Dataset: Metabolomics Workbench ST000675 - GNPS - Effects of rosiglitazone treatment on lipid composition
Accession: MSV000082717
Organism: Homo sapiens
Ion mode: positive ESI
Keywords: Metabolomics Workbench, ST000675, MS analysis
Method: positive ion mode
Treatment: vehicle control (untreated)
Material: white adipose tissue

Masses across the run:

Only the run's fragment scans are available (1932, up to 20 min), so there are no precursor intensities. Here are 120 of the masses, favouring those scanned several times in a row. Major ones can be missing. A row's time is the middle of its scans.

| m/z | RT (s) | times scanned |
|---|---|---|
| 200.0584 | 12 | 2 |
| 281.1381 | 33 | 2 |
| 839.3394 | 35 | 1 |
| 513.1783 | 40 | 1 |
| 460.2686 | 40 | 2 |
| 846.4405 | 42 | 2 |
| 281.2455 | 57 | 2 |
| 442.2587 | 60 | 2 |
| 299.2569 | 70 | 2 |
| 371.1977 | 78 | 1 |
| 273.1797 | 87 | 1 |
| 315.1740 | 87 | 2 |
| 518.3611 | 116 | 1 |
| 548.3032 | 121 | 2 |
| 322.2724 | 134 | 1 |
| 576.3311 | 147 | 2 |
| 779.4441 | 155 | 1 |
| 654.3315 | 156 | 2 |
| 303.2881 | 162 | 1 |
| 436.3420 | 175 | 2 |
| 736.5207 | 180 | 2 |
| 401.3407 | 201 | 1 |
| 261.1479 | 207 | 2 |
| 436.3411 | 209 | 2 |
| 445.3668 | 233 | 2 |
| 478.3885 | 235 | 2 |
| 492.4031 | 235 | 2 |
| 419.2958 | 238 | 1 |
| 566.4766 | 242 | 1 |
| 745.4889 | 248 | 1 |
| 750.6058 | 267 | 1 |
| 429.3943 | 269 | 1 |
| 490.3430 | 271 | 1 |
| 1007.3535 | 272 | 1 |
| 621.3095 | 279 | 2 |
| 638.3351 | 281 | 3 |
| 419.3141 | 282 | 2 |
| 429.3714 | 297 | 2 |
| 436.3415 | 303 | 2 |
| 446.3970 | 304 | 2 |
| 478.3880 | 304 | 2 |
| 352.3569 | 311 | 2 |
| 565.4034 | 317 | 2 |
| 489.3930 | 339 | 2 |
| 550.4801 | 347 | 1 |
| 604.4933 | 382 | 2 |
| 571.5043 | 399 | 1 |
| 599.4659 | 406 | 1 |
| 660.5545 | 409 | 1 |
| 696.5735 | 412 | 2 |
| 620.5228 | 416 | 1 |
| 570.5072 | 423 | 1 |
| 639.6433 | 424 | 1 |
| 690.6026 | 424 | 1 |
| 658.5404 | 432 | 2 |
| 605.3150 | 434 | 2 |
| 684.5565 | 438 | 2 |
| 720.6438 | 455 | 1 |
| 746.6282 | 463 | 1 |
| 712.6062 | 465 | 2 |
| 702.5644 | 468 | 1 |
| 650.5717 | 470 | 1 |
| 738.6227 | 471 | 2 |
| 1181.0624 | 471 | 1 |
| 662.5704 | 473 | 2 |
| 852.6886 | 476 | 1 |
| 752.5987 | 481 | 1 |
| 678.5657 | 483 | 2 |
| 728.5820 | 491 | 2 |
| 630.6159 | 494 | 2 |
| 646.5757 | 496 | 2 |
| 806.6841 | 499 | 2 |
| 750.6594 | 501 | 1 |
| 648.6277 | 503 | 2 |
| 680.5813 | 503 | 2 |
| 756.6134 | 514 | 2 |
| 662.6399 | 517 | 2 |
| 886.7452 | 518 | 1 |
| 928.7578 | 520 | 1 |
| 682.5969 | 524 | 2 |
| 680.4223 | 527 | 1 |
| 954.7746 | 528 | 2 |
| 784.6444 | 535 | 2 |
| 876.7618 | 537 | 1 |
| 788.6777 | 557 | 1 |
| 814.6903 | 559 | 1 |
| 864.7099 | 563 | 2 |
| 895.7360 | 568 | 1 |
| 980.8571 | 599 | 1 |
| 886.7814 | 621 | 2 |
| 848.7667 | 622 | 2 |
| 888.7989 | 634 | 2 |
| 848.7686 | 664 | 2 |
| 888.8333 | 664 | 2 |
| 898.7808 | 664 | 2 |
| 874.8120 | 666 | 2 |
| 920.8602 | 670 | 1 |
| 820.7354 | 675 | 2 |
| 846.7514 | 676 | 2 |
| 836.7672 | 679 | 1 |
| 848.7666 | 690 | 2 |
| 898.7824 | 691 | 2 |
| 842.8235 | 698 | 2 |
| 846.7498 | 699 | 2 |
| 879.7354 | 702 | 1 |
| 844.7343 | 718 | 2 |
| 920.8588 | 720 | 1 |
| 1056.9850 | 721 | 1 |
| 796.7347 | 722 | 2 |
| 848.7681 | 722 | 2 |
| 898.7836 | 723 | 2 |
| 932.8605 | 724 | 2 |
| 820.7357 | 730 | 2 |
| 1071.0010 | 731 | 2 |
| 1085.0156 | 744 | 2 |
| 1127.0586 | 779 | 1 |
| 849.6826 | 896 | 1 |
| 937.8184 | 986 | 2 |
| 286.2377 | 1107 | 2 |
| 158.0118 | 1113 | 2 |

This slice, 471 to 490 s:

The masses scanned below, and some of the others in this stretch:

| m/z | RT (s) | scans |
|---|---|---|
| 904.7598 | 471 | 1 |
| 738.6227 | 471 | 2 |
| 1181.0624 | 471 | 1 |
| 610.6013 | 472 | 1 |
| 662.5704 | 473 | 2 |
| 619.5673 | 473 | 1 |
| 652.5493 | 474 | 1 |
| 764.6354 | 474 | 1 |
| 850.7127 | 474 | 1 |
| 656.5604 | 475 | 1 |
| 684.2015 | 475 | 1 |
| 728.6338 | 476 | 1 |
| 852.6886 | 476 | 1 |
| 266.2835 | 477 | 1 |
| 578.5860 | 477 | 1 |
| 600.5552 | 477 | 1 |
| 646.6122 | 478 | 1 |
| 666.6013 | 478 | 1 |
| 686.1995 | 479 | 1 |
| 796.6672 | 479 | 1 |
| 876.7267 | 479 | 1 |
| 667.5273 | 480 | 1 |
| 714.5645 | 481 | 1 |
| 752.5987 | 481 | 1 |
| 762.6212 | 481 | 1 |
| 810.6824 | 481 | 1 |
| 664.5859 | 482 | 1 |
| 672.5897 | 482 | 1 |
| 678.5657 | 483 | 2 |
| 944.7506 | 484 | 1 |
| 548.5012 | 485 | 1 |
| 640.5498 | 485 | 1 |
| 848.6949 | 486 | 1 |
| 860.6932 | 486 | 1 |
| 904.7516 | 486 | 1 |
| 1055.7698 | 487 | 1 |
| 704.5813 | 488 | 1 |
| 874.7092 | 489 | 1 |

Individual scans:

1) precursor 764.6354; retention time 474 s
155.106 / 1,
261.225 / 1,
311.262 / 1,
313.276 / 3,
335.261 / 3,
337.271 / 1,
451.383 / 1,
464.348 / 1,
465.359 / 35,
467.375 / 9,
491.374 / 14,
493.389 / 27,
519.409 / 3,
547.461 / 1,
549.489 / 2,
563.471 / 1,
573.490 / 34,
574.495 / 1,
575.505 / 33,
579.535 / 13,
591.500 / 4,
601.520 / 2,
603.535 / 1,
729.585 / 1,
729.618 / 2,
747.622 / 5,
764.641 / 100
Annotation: No formula scored well. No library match. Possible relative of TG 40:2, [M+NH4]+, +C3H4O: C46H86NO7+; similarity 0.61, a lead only.

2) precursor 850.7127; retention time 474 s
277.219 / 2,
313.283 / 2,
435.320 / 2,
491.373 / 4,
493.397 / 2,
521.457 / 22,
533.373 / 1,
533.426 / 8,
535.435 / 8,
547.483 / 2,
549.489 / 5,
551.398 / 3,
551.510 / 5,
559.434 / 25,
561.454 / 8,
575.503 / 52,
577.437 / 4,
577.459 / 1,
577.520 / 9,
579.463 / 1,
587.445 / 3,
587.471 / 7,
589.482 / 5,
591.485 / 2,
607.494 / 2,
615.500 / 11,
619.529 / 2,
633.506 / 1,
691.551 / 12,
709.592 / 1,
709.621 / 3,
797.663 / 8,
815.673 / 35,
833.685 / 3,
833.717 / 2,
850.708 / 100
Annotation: Best ion formula, uncertain: C51H96NO8+.

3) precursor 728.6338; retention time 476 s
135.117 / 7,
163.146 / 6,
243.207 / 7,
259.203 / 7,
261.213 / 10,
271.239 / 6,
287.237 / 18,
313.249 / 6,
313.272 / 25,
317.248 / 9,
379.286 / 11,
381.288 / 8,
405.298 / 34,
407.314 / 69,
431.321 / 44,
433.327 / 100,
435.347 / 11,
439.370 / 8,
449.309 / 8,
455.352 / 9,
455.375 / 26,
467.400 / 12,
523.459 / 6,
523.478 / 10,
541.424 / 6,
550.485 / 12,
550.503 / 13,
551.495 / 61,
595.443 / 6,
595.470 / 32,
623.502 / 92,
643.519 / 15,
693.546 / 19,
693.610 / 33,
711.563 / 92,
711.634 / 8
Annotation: Small ions: 135.117 C10H15+. No formula scored well. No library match.

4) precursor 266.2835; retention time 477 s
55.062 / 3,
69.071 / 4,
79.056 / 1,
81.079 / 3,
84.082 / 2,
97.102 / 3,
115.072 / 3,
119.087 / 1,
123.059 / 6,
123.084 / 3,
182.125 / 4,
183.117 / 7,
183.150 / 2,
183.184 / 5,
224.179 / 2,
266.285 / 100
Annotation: Best ion formula, uncertain: C18H36N+. May be an in-source fragment.

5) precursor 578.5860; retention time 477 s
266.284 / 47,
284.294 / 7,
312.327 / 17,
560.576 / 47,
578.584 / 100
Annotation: The ion is C38H76NO2+. (p = 1.00)

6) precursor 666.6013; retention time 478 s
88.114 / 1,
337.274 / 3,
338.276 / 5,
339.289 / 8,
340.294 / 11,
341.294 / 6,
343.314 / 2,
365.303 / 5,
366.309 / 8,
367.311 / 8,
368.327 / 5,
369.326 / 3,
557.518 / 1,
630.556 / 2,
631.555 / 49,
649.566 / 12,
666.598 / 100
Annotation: The ion is C41H80NO5+.

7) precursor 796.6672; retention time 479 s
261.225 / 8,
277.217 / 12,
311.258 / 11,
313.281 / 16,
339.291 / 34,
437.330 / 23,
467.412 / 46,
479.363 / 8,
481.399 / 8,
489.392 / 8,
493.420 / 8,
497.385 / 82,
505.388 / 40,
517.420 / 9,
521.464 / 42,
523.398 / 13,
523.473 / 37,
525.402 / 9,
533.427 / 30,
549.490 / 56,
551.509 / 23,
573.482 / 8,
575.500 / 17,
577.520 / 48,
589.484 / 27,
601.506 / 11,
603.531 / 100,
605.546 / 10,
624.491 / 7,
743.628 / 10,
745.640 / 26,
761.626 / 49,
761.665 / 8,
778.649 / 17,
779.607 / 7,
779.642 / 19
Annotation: Neutral losses: NH3 to 779.642. Best ion formula, uncertain: C47H90NO8+. This scan alone may not settle the call. (p = 0.64)

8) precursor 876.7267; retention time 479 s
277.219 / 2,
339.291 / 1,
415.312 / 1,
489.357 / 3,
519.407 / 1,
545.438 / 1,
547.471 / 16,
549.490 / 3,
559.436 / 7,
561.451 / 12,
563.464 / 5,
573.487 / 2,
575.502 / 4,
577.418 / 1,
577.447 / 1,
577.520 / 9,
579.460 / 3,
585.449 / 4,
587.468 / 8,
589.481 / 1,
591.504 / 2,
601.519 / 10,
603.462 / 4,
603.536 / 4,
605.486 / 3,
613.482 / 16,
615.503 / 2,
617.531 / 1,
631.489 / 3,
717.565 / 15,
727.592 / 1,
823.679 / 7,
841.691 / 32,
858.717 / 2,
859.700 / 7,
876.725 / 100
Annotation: Neutral losses: NH3 to 859.700, H2O + NH3 to 841.691. Fragments: 841.691 C53H93O7+, 547.471 C35H63O4+. Best ion formula, uncertain: C53H98NO8+.

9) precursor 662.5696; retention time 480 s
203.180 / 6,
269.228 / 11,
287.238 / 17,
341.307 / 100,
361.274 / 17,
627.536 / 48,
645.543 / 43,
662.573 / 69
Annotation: DG 18:0_20:4, C41H72O5, [M+NH4]+; diacylglycerol by its class-specific fragments.

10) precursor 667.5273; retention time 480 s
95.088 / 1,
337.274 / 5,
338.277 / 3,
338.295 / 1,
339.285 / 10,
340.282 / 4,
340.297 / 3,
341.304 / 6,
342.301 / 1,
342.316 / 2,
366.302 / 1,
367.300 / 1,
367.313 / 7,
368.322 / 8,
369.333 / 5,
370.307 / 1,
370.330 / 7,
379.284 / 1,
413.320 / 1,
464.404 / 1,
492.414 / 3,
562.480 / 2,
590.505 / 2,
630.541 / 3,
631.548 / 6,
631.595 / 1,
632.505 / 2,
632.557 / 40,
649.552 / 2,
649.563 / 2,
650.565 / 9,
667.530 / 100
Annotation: The ion is C41H72NaO5+. Another ion of the same compound would help confirm this.

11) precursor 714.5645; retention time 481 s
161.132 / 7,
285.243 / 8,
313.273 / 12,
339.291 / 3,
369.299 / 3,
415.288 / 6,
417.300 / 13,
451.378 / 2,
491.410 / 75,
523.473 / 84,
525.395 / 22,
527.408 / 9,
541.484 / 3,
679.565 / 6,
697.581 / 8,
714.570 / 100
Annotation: Fragments: 525.395 C34H53O4+, 523.473 C33H63O4+, 491.410 C31H55O4+, 417.300 C26H41O4+. Best ion formula, uncertain: C44H76NO6+.

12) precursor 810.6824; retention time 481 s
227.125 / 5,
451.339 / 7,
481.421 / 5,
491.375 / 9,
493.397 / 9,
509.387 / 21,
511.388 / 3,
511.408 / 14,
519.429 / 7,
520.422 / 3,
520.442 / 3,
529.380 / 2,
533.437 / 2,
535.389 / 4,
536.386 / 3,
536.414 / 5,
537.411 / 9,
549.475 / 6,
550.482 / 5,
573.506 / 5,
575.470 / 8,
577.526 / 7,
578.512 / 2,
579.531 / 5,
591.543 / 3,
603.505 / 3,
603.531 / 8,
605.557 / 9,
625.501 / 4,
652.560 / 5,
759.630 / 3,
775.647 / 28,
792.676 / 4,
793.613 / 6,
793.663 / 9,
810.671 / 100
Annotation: Neutral losses: H2O to 792.676, H2O + NH3 to 775.647. Best ion formula, uncertain: C48H92NO8+. This scan alone may not settle the call. (p = 0.69)

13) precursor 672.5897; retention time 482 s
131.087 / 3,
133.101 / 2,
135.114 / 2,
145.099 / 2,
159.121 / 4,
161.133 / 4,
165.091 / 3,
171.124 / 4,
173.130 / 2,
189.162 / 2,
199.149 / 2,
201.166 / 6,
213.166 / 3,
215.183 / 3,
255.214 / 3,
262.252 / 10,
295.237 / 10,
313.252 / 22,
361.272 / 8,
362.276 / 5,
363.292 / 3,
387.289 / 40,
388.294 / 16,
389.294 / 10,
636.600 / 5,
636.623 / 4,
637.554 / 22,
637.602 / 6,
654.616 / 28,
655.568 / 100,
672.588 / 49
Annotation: Neutral losses: NH3 to 655.568, H2O + NH3 to 637.554. Ion C43H78NO4+, likely [M+NH4]+ of C43H74O4; structure open. (p = 0.95) Class: Glycerolipids.

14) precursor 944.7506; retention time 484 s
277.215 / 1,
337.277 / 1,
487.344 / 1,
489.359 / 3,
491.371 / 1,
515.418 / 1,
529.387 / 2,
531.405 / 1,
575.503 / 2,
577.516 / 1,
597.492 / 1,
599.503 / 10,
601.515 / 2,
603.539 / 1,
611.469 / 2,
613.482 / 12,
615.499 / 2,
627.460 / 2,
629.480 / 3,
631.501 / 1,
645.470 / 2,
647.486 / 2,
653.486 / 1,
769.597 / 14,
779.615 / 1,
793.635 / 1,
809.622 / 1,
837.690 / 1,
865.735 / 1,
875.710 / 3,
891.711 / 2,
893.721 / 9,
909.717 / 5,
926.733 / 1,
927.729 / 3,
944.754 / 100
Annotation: Neutral losses: NH3 to 927.729, H2O + NH3 to 909.717. Best ion formula, uncertain: C55H103NNaO9+. Another ion of the same compound would help confirm this. (p = 0.63)

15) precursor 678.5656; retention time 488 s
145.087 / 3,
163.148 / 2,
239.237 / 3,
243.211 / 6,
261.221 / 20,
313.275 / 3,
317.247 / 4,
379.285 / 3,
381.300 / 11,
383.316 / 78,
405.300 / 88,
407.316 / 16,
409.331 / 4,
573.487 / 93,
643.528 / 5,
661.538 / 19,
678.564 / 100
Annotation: Peaks explained: 573.487 C37H65O4+, 405.300 C25H41O4+, 383.316 C23H43O4+. Ion C41H76NO6+, likely [M+NH4]+ of C41H72O6; structure open. (p = 0.98) Class: Glycerolipids.

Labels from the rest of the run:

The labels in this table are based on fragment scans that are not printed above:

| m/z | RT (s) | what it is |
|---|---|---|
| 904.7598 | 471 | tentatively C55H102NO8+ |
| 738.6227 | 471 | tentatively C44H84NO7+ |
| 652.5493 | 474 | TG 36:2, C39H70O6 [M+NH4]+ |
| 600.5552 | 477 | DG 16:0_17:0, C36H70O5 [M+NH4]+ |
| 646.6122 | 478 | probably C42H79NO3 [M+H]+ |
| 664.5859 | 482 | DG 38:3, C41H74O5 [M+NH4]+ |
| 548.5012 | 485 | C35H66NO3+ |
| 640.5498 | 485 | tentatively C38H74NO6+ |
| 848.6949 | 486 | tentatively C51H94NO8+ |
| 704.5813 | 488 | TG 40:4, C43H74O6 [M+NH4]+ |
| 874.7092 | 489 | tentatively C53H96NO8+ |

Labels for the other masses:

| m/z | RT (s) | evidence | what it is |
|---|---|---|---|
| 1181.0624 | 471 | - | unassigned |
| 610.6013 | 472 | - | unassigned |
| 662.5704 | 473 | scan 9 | DG 18:0_20:4, C41H72O5 [M+NH4]+ |
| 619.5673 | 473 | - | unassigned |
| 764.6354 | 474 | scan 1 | unassigned |
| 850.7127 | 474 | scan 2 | tentatively C51H96NO8+ |
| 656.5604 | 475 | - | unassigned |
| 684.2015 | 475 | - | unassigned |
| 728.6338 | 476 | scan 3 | unassigned |
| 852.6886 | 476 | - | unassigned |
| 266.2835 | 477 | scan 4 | tentatively C18H36N+ |
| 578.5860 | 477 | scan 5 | C38H76NO2+ |
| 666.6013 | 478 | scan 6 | probably C41H80NO5+ |
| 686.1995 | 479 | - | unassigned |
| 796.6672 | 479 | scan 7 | tentatively C47H90NO8+ |
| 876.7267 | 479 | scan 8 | tentatively C53H98NO8+ |
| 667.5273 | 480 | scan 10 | probably C41H72NaO5+ |
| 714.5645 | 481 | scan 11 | tentatively C44H76NO6+ |
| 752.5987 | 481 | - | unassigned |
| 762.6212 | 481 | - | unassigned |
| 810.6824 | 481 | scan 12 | tentatively C48H92NO8+ |
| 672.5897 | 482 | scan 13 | probably C43H74O4 [M+NH4]+ |
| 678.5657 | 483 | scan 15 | probably C41H72O6 [M+NH4]+ |
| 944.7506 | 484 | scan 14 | tentatively C55H103NNaO9+ |
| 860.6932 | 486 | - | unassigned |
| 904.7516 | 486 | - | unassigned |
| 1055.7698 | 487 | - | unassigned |